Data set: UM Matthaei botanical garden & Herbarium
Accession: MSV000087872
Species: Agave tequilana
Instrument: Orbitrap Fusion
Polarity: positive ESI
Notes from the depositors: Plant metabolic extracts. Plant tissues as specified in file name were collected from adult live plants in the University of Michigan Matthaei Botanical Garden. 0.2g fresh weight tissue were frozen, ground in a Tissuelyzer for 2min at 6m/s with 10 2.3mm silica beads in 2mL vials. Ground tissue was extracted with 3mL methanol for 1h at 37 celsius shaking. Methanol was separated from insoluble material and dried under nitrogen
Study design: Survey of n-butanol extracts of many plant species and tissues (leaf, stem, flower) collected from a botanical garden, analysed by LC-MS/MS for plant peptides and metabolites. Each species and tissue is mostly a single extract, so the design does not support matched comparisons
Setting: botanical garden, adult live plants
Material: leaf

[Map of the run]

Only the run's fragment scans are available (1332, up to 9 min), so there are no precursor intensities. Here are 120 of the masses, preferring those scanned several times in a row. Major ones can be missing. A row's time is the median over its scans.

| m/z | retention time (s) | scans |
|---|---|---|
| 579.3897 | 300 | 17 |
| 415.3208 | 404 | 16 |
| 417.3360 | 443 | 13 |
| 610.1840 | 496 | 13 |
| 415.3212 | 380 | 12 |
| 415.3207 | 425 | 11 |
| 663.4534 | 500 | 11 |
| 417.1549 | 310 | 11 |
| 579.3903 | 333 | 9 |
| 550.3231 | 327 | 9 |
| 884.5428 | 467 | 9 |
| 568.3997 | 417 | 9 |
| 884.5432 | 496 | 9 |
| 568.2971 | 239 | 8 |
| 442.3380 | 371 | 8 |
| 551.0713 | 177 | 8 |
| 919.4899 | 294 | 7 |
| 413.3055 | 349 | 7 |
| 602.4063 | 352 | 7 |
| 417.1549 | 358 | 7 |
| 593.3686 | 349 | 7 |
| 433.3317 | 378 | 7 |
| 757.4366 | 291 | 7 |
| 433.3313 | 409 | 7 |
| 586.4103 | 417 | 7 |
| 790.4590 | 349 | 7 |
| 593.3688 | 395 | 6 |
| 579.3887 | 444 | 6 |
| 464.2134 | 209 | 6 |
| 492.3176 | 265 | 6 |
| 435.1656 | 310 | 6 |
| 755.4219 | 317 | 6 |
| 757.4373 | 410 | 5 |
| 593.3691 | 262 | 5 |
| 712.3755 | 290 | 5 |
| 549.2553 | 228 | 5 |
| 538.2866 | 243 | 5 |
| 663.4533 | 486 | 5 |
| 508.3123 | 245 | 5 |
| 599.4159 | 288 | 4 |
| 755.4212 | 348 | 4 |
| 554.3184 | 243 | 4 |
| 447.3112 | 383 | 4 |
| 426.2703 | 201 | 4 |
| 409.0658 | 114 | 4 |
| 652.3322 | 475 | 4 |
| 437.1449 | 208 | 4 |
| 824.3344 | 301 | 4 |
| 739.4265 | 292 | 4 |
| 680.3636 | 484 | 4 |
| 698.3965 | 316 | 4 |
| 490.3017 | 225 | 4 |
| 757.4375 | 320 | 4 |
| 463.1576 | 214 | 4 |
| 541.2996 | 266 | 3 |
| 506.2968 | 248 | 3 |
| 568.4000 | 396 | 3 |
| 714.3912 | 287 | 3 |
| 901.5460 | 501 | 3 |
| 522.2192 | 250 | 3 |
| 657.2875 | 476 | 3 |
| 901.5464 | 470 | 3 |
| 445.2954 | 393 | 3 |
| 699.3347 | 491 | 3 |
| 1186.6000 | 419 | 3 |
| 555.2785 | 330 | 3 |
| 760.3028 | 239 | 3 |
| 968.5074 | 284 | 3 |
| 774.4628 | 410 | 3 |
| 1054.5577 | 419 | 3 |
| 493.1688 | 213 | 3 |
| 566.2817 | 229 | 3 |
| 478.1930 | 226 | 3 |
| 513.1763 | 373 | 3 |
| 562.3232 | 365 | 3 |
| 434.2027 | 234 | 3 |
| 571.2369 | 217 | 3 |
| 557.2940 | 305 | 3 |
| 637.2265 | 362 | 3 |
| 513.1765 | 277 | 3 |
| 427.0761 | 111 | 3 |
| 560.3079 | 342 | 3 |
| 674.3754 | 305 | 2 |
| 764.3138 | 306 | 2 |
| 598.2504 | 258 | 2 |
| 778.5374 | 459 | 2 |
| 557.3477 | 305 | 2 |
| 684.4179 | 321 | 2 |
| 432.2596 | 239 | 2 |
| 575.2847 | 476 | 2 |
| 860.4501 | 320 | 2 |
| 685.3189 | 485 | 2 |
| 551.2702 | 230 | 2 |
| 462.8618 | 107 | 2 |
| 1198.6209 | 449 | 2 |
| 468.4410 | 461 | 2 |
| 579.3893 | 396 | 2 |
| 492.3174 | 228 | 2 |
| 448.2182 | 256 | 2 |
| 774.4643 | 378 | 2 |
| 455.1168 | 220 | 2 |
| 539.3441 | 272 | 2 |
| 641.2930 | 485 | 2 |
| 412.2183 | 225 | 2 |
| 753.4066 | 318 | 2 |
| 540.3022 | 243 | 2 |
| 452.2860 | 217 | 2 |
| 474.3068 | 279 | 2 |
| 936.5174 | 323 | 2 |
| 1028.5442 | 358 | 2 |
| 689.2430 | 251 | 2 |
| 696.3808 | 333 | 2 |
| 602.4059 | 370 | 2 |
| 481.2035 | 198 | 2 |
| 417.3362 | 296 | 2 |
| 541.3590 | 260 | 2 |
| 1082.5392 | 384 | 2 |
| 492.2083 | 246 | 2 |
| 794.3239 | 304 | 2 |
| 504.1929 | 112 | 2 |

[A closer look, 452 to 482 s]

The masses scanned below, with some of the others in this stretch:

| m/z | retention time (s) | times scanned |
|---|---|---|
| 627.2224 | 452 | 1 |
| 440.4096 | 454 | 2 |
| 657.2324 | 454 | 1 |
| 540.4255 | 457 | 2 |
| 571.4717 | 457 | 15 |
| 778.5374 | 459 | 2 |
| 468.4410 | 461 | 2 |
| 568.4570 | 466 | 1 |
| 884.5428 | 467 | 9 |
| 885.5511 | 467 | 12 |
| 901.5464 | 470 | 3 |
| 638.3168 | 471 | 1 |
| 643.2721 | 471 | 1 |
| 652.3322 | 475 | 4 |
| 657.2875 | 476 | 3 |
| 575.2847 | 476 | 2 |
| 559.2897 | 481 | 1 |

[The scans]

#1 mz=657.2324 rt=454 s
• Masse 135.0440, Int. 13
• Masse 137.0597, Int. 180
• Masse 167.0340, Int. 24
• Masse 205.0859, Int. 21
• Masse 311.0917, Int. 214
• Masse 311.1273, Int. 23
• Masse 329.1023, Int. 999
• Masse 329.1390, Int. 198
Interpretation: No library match. Ranked ion formulas (unconfirmed): C37H37O11+ 0.12. Fragments with one fitting formula: 137.0597 C8H9O2+.

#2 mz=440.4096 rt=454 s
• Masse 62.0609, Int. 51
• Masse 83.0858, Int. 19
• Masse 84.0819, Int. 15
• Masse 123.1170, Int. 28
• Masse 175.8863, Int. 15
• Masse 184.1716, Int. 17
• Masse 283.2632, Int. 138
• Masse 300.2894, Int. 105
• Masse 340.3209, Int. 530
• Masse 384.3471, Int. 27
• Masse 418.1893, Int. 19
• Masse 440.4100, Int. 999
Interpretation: Likely formula C27H53NO3 ([M+H]+, ion C27H54NO3+).
Peak assignments:
  m/z 440.4100 precursor
  m/z 384.3471 C23H46NO3+ loss of C4H8
  m/z 340.3209 C21H42NO2+
  m/z 300.2894 C18H38NO2+
  m/z 283.2632 C18H35O2+
  m/z 123.1170 C9H15+
  m/z 62.0609 C2H8NO+
Ranked candidates for C27H53NO3 [M+H]+:
  20% CCCCCCCCCCCCCCCC(=O)OCCN1C(C)(C)CC(O)CC1(C)C (in silico)
  80% not listed

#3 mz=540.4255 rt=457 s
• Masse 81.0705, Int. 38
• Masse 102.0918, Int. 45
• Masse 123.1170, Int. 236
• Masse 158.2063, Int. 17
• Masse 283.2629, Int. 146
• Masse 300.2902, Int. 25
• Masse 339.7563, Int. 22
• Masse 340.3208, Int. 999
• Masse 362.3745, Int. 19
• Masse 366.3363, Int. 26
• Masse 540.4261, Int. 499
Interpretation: Likely formula C31H57NO6 ([M+H]+, ion C31H58NO6+).
Peak assignments:
  m/z 540.4261 precursor
  m/z 340.3208 C21H42NO2+
  m/z 283.2629 C18H35O2+
  m/z 123.1170 C9H15+
  m/z 102.0918 C5H12NO+
Ranked candidates for C31H57NO6 [M+H]+:
  22% CCCCCCCCCCCCCCCC(=O)OCCN1C(C)(C)CC(OC(=O)CCC(=O)O)CC1(C)C (in silico)
  78% not listed

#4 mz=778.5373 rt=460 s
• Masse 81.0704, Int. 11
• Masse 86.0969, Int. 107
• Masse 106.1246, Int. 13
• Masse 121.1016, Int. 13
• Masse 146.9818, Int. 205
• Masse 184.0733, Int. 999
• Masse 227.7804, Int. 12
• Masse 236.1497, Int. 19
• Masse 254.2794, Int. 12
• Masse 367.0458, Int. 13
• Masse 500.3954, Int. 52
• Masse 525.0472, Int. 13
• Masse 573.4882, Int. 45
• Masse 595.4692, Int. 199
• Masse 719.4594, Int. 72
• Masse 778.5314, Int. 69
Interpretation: Composition C42H78NNaO8P+; not identified further.
Peak assignments:
  m/z 778.5314 precursor
  m/z 573.4882 C37H65O4+
  m/z 146.9818 C2H5NaO4P+
  m/z 86.0969 C5H12N+

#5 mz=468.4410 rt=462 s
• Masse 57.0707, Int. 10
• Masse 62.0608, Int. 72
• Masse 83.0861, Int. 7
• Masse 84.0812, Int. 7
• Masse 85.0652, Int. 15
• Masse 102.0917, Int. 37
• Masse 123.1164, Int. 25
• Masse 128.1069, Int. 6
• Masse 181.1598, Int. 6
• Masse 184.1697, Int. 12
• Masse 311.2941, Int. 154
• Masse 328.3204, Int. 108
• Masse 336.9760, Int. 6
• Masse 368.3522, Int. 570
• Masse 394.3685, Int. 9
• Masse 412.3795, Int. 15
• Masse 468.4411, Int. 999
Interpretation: Likely CCCCCCCCCCCCCCCCCC(=O)OCCN1C(C)(C)CC(O)CC1(C)C or a close isomer (C29H57NO3, [M+H]+).
Peak assignments:
  m/z 468.4411 precursor
  m/z 368.3522 C23H46NO2+
  m/z 328.3204 C20H42NO2+
  m/z 311.2941 C20H39O2+
  m/z 123.1164 C9H15+
  m/z 102.0917 C5H12NO+
  m/z 62.0608 C2H8NO+

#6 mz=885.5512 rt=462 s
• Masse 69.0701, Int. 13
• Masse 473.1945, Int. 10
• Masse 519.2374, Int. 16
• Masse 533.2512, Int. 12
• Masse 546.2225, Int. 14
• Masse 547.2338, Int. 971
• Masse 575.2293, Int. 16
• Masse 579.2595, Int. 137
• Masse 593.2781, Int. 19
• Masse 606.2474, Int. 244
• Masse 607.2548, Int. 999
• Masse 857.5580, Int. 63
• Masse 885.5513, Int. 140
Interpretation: Tentatively Pheophytin-b, C=Cc1c(C)c2cc3nc(c4c5[nH]c(cc6nc(cc1[nH]2)C(C=O)=C6CC)c(C)c5C(=O)C4C(=O)OC)C(CCC(=O)OCC=C(C)CCCC(C)CCCC(C)CCCC(C)C)C3C or a related isomer (C55H72N4O6, [M+H]+). Likely class: Tetrapyrroles and derivatives.
Peak assignments:
  m/z 885.5513 precursor
  m/z 857.5580 C54H73N4O5+ loss of CO
  m/z 607.2548 C35H35N4O6+
  m/z 606.2474 C35H34N4O6+•
  m/z 579.2595 C34H35N4O5+
  m/z 547.2338 C33H31N4O4+

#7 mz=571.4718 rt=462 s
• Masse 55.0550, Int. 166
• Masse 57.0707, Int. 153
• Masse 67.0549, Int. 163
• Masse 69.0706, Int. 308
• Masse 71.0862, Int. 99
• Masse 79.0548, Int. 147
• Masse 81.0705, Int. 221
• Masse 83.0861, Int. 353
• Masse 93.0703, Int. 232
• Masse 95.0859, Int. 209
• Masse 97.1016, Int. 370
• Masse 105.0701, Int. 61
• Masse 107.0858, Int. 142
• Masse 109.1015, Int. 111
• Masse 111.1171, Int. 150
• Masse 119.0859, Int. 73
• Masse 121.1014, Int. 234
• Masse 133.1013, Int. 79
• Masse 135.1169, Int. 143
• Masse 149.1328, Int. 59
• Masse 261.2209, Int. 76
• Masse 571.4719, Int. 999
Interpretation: Best ion formula, uncertain: C37H63O4+.
Peak assignments:
  m/z 571.4719 precursor
  m/z 261.2209 C18H29O+
  m/z 149.1328 C11H17+
  m/z 135.1169 C10H15+
  m/z 133.1013 C10H13+
  m/z 121.1014 C9H13+
  m/z 119.0859 C9H11+
  m/z 111.1171 C8H15+
  m/z 109.1015 C8H13+
  m/z 107.0858 C8H11+
  m/z 105.0701 C8H9+
  m/z 97.1016 C7H13+
  m/z 95.0859 C7H11+
  m/z 93.0703 C7H9+
  m/z 83.0861 C6H11+
  m/z 81.0705 C6H9+
  m/z 79.0548 C6H7+
  m/z 71.0862 C5H11+
  m/z 69.0706 C5H9+
  m/z 67.0549 C5H7+
  m/z 57.0707 C4H9+
  m/z 55.0550 C4H7+

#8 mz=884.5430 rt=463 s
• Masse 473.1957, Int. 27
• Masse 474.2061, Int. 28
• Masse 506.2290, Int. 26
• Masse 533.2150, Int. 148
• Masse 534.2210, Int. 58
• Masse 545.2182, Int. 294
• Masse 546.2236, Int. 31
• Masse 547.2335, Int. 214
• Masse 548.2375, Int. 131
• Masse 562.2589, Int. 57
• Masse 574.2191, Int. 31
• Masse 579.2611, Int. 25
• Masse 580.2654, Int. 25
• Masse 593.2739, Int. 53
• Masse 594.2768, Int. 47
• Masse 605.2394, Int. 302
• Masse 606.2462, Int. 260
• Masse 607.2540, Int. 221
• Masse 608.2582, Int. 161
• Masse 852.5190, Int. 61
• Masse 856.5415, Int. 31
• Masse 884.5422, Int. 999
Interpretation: Best ion formula, uncertain: C55H71N4O6+. What was isolated is the M+1 isotope of that ion.

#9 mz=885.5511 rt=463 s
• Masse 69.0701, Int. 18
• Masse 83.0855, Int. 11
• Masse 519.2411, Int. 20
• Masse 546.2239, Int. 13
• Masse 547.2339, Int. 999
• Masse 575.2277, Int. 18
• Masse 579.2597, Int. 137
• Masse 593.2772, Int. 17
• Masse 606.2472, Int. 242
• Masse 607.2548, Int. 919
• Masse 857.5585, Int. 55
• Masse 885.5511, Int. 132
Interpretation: Tentatively Pheophytin-b, C=Cc1c(C)c2cc3nc(c4c5[nH]c(cc6nc(cc1[nH]2)C(C=O)=C6CC)c(C)c5C(=O)C4C(=O)OC)C(CCC(=O)OCC=C(C)CCCC(C)CCCC(C)CCCC(C)C)C3C or a related isomer (C55H72N4O6, [M+H]+). Likely class: Tetrapyrroles and derivatives.
Peak assignments:
  m/z 885.5511 precursor
  m/z 857.5585 C54H73N4O5+ loss of CO
  m/z 607.2548 C35H35N4O6+
  m/z 606.2472 C35H34N4O6+•
  m/z 579.2597 C34H35N4O5+
  m/z 547.2339 C33H31N4O4+

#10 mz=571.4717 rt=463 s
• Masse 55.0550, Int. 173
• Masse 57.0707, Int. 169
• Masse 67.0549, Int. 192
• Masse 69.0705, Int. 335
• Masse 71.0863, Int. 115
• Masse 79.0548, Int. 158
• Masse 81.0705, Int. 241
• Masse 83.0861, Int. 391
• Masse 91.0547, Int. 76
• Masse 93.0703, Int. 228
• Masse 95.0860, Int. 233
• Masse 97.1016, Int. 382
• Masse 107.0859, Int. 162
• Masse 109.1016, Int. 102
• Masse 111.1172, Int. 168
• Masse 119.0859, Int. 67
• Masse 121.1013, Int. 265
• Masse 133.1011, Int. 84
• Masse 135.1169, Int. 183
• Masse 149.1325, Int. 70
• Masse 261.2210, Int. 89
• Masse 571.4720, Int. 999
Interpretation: Best ion formula, uncertain: C37H63O4+.
Peak assignments:
  m/z 571.4720 precursor
  m/z 261.2210 C18H29O+
  m/z 149.1325 C11H17+
  m/z 135.1169 C10H15+
  m/z 133.1011 C10H13+
  m/z 121.1013 C9H13+
  m/z 119.0859 C9H11+
  m/z 111.1172 C8H15+
  m/z 109.1016 C8H13+
  m/z 107.0859 C8H11+
  m/z 97.1016 C7H13+
  m/z 95.0860 C7H11+
  m/z 93.0703 C7H9+
  m/z 91.0547 C7H7+
  m/z 83.0861 C6H11+
  m/z 81.0705 C6H9+
  m/z 79.0548 C6H7+
  m/z 71.0863 C5H11+
  m/z 69.0705 C5H9+
  m/z 67.0549 C5H7+
  m/z 57.0707 C4H9+
  m/z 55.0550 C4H7+

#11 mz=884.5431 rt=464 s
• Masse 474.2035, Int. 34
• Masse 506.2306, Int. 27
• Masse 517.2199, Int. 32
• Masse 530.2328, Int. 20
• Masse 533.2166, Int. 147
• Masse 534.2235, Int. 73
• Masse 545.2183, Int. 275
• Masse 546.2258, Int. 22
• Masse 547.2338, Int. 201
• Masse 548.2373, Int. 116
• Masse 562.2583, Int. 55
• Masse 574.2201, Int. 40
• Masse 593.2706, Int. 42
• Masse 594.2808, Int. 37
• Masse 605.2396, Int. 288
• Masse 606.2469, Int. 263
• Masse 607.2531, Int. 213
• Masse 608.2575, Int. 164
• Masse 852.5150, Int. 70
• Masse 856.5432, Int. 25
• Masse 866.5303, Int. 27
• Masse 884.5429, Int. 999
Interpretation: Best ion formula, uncertain: C55H71N4O6+. What was isolated is the M+1 isotope of that ion.

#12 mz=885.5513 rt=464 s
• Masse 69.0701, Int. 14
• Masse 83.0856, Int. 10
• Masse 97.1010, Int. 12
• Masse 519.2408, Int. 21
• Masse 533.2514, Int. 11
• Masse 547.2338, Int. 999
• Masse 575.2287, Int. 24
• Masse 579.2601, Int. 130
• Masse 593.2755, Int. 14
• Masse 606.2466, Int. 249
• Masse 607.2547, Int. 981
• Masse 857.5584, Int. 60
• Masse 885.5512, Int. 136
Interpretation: Tentatively Pheophytin-b, C=Cc1c(C)c2cc3nc(c4c5[nH]c(cc6nc(cc1[nH]2)C(C=O)=C6CC)c(C)c5C(=O)C4C(=O)OC)C(CCC(=O)OCC=C(C)CCCC(C)CCCC(C)CCCC(C)C)C3C or a related isomer (C55H72N4O6, [M+H]+). Likely class: Tetrapyrroles and derivatives.
Peak assignments:
  m/z 885.5512 precursor
  m/z 857.5584 C54H73N4O5+ loss of CO
  m/z 607.2547 C35H35N4O6+
  m/z 606.2466 C35H34N4O6+•
  m/z 579.2601 C34H35N4O5+
  m/z 547.2338 C33H31N4O4+

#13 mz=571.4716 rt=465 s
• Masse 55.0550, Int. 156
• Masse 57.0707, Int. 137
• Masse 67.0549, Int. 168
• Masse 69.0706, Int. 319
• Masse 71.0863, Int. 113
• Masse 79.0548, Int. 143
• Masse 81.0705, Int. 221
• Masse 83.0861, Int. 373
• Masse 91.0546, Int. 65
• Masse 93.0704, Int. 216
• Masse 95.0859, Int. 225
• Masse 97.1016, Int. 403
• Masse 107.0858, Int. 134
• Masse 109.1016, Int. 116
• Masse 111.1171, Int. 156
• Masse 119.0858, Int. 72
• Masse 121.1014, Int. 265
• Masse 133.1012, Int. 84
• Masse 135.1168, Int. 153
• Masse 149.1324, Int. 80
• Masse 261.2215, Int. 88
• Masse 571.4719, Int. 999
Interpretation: Best ion formula, uncertain: C37H63O4+.
Peak assignments:
  m/z 571.4719 precursor
  m/z 261.2215 C18H29O+
  m/z 149.1324 C11H17+
  m/z 135.1168 C10H15+
  m/z 133.1012 C10H13+
  m/z 121.1014 C9H13+
  m/z 119.0858 C9H11+
  m/z 111.1171 C8H15+
  m/z 109.1016 C8H13+
  m/z 107.0858 C8H11+
  m/z 97.1016 C7H13+
  m/z 95.0859 C7H11+
  m/z 93.0704 C7H9+
  m/z 91.0546 C7H7+
  m/z 83.0861 C6H11+
  m/z 81.0705 C6H9+
  m/z 79.0548 C6H7+
  m/z 71.0863 C5H11+
  m/z 69.0706 C5H9+
  m/z 67.0549 C5H7+
  m/z 57.0707 C4H9+
  m/z 55.0550 C4H7+

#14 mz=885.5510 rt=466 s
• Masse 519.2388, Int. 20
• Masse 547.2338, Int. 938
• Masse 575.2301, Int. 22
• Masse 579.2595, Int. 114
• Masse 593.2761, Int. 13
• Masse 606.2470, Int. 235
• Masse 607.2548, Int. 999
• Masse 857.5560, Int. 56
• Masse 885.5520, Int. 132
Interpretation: Tentatively Pheophytin-b, C=Cc1c(C)c2cc3nc(c4c5[nH]c(cc6nc(cc1[nH]2)C(C=O)=C6CC)c(C)c5C(=O)C4C(=O)OC)C(CCC(=O)OCC=C(C)CCCC(C)CCCC(C)CCCC(C)C)C3C or a related isomer (C55H72N4O6, [M+H]+).
Peak assignments:
  m/z 885.5520 precursor
  m/z 857.5560 C54H73N4O5+ loss of CO
  m/z 607.2548 C35H35N4O6+
  m/z 606.2470 C35H34N4O6+•
  m/z 579.2595 C34H35N4O5+
  m/z 547.2338 C33H31N4O4+

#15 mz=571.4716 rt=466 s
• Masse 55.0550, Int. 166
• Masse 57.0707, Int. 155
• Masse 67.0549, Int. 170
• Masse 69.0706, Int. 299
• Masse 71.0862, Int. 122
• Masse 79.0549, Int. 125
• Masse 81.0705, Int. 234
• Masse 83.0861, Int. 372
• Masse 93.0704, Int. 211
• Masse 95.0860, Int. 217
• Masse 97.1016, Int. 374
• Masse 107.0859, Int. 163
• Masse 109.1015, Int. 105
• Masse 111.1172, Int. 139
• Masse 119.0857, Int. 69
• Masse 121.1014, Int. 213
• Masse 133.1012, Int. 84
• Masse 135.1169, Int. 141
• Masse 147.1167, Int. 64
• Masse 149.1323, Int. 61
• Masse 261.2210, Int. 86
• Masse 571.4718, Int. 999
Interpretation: Best ion formula, uncertain: C37H63O4+.
Peak assignments:
  m/z 571.4718 precursor
  m/z 261.2210 C18H29O+
  m/z 149.1323 C11H17+
  m/z 147.1167 C11H15+
  m/z 135.1169 C10H15+
  m/z 133.1012 C10H13+
  m/z 121.1014 C9H13+
  m/z 119.0857 C9H11+
  m/z 111.1172 C8H15+
  m/z 109.1015 C8H13+
  m/z 107.0859 C8H11+
  m/z 97.1016 C7H13+
  m/z 95.0860 C7H11+
  m/z 93.0704 C7H9+
  m/z 83.0861 C6H11+
  m/z 81.0705 C6H9+
  m/z 79.0549 C6H7+
  m/z 71.0862 C5H11+
  m/z 69.0706 C5H9+
  m/z 67.0549 C5H7+
  m/z 57.0707 C4H9+
  m/z 55.0550 C4H7+

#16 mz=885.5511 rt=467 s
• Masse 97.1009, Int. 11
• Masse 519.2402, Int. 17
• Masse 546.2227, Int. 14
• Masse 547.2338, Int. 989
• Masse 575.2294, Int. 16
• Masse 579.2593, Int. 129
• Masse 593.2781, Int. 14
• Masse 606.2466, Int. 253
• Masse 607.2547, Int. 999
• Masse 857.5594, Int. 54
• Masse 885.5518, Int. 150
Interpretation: Tentatively Pheophytin-b, C=Cc1c(C)c2cc3nc(c4c5[nH]c(cc6nc(cc1[nH]2)C(C=O)=C6CC)c(C)c5C(=O)C4C(=O)OC)C(CCC(=O)OCC=C(C)CCCC(C)CCCC(C)CCCC(C)C)C3C or a related isomer (C55H72N4O6, [M+H]+).
Peak assignments:
  m/z 885.5518 precursor
  m/z 857.5594 C54H73N4O5+ loss of CO
  m/z 607.2547 C35H35N4O6+
  m/z 606.2466 C35H34N4O6+•
  m/z 579.2593 C34H35N4O5+
  m/z 547.2338 C33H31N4O4+

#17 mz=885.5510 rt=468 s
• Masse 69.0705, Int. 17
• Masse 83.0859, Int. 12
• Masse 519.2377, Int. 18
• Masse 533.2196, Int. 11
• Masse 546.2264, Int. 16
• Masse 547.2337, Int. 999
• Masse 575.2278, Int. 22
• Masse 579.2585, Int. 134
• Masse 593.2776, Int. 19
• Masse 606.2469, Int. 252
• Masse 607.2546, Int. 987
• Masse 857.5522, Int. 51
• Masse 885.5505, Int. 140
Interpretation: Tentatively Pheophytin-b, C=Cc1c(C)c2cc3nc(c4c5[nH]c(cc6nc(cc1[nH]2)C(C=O)=C6CC)c(C)c5C(=O)C4C(=O)OC)C(CCC(=O)OCC=C(C)CCCC(C)CCCC(C)CCCC(C)C)C3C or a related isomer (C55H72N4O6, [M+H]+).
Peak assignments:
  m/z 885.5505 precursor
  m/z 607.2546 C35H35N4O6+
  m/z 606.2469 C35H34N4O6+•
  m/z 579.2585 C34H35N4O5+
  m/z 547.2337 C33H31N4O4+

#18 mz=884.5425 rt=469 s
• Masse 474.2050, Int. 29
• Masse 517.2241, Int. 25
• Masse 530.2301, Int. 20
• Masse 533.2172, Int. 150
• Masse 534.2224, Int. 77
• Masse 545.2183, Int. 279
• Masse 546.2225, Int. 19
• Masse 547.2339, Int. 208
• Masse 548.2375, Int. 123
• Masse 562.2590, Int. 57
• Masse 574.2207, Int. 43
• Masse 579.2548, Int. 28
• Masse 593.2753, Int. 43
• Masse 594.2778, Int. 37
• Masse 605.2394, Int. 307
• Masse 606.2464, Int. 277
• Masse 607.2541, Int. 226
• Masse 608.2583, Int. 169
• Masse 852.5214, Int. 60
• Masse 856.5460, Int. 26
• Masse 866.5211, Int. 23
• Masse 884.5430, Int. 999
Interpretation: Likely formula C55H70N4O6 ([M+H]+, ion C55H71N4O6+). What was isolated is the M+1 isotope of that ion.

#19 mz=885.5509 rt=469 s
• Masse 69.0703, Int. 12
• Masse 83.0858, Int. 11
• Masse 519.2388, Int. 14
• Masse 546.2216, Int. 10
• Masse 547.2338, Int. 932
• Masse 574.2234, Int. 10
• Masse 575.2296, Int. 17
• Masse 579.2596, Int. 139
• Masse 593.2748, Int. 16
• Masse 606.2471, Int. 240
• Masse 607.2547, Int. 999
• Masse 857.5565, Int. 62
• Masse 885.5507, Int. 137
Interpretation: Tentatively Pheophytin-b, C=Cc1c(C)c2cc3nc(c4c5[nH]c(cc6nc(cc1[nH]2)C(C=O)=C6CC)c(C)c5C(=O)C4C(=O)OC)C(CCC(=O)OCC=C(C)CCCC(C)CCCC(C)CCCC(C)C)C3C or a related isomer (C55H72N4O6, [M+H]+).
Peak assignments:
  m/z 885.5507 precursor
  m/z 857.5565 C54H73N4O5+ loss of CO
  m/z 607.2547 C35H35N4O6+
  m/z 606.2471 C35H34N4O6+•
  m/z 579.2596 C34H35N4O5+
  m/z 547.2338 C33H31N4O4+

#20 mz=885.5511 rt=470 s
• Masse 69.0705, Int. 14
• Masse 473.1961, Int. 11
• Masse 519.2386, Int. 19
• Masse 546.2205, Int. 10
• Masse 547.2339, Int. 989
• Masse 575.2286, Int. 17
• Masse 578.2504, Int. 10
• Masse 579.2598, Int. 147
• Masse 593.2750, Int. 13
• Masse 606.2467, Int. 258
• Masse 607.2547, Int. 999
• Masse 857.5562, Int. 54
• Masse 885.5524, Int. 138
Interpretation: Tentatively Pheophytin-b, C=Cc1c(C)c2cc3nc(c4c5[nH]c(cc6nc(cc1[nH]2)C(C=O)=C6CC)c(C)c5C(=O)C4C(=O)OC)C(CCC(=O)OCC=C(C)CCCC(C)CCCC(C)CCCC(C)C)C3C or a related isomer (C55H72N4O6, [M+H]+). Likely class: Tetrapyrroles and derivatives.
Peak assignments:
  m/z 885.5524 precursor
  m/z 857.5562 C54H73N4O5+ loss of CO
  m/z 607.2547 C35H35N4O6+
  m/z 606.2467 C35H34N4O6+•
  m/z 579.2598 C34H35N4O5+
  m/z 547.2339 C33H31N4O4+

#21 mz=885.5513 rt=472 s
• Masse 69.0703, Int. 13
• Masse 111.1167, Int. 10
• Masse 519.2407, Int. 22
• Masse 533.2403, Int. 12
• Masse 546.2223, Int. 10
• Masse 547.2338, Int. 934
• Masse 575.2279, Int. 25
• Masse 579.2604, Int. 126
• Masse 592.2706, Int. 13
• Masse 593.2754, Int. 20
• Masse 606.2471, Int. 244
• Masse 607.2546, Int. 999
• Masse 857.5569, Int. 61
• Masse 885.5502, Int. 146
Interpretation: Tentatively Pheophytin-b, C=Cc1c(C)c2cc3nc(c4c5[nH]c(cc6nc(cc1[nH]2)C(C=O)=C6CC)c(C)c5C(=O)C4C(=O)OC)C(CCC(=O)OCC=C(C)CCCC(C)CCCC(C)CCCC(C)C)C3C or a related isomer (C55H72N4O6, [M+H]+).
Peak assignments:
  m/z 885.5502 precursor
  m/z 857.5569 C54H73N4O5+ loss of CO
  m/z 607.2546 C35H35N4O6+
  m/z 606.2471 C35H34N4O6+•
  m/z 579.2604 C34H35N4O5+
  m/z 547.2338 C33H31N4O4+

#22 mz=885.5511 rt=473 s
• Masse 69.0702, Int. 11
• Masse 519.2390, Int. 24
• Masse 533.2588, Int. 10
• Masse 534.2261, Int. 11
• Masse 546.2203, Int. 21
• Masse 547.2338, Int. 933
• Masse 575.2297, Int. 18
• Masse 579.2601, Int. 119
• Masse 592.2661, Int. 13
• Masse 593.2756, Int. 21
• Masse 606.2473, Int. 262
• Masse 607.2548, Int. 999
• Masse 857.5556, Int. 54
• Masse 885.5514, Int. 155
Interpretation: Tentatively Pheophytin-b, C=Cc1c(C)c2cc3nc(c4c5[nH]c(cc6nc(cc1[nH]2)C(C=O)=C6CC)c(C)c5C(=O)C4C(=O)OC)C(CCC(=O)OCC=C(C)CCCC(C)CCCC(C)CCCC(C)C)C3C or a related isomer (C55H72N4O6, [M+H]+).
Peak assignments:
  m/z 885.5514 precursor
  m/z 857.5556 C54H73N4O5+ loss of CO
  m/z 607.2548 C35H35N4O6+
  m/z 606.2473 C35H34N4O6+•
  m/z 579.2601 C34H35N4O5+
  m/z 547.2338 C33H31N4O4+

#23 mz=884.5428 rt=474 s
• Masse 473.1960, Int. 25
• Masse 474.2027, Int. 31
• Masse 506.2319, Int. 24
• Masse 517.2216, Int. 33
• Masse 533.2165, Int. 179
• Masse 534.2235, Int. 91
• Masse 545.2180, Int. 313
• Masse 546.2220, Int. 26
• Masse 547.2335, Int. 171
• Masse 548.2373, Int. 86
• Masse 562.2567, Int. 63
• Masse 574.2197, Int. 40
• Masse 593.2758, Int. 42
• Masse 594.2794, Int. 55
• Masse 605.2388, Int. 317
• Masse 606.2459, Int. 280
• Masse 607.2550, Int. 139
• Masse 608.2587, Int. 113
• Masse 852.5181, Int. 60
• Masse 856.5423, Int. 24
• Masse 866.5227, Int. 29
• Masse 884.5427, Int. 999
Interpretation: Best ion formula, uncertain: C55H71N4O6+. What was isolated is the M+1 isotope of that ion.

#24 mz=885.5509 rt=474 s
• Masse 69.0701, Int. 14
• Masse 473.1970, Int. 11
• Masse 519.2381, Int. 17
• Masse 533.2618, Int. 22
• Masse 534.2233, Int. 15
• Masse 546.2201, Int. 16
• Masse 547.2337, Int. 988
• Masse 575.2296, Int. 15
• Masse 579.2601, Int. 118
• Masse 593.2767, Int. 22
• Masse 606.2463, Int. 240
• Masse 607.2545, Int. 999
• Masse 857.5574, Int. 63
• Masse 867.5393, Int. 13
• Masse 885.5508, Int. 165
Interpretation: Tentatively Pheophytin-b, C=Cc1c(C)c2cc3nc(c4c5[nH]c(cc6nc(cc1[nH]2)C(C=O)=C6CC)c(C)c5C(=O)C4C(=O)OC)C(CCC(=O)OCC=C(C)CCCC(C)CCCC(C)CCCC(C)C)C3C or a related isomer (C55H72N4O6, [M+H]+).
Peak assignments:
  m/z 885.5508 precursor
  m/z 857.5574 C54H73N4O5+ loss of CO
  m/z 607.2545 C35H35N4O6+
  m/z 606.2463 C35H34N4O6+•
  m/z 579.2601 C34H35N4O5+
  m/z 547.2337 C33H31N4O4+

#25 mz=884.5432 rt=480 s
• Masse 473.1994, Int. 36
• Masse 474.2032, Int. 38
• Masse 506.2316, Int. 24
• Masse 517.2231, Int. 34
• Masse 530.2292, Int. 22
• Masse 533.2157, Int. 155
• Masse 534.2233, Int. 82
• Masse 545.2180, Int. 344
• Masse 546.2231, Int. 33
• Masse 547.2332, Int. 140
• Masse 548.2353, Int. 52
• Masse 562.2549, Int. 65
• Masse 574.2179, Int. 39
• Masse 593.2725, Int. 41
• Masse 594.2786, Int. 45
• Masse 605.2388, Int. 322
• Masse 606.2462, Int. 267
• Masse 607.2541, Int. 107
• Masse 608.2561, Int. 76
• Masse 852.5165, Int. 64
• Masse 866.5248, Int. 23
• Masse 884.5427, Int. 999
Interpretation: Best ion formula, uncertain: C55H71N4O6+. What was isolated is the M+1 isotope of that ion.

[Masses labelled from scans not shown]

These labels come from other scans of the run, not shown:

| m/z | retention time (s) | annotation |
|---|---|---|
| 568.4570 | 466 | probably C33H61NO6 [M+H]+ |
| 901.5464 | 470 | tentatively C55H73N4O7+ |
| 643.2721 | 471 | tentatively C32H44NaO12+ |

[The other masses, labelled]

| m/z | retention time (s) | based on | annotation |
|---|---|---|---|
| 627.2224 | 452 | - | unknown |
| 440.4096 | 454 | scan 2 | probably C27H53NO3 [M+H]+ |
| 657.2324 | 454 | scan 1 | unknown |
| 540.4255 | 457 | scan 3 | probably C31H57NO6 [M+H]+ |
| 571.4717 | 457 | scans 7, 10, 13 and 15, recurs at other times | tentatively C37H63O4+ (perhaps background, or a peak's tail) |
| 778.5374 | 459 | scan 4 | C42H78NNaO8P+ |
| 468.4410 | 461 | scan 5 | likely CCCCCCCCCCCCCCCCCC(=O)OCCN1C(C)(C)CC(O)CC1(C)C or an isomer, C29H57NO3 [M+H]+, usually a lab contaminant |
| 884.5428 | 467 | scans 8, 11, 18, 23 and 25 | perhaps an isotope peak of C55H71N4O6+ |
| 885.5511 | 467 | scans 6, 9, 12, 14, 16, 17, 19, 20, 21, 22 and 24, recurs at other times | tentatively Pheophytin-b or an isomer, C55H72N4O6 [M+H]+ (perhaps background, or a peak's tail) |
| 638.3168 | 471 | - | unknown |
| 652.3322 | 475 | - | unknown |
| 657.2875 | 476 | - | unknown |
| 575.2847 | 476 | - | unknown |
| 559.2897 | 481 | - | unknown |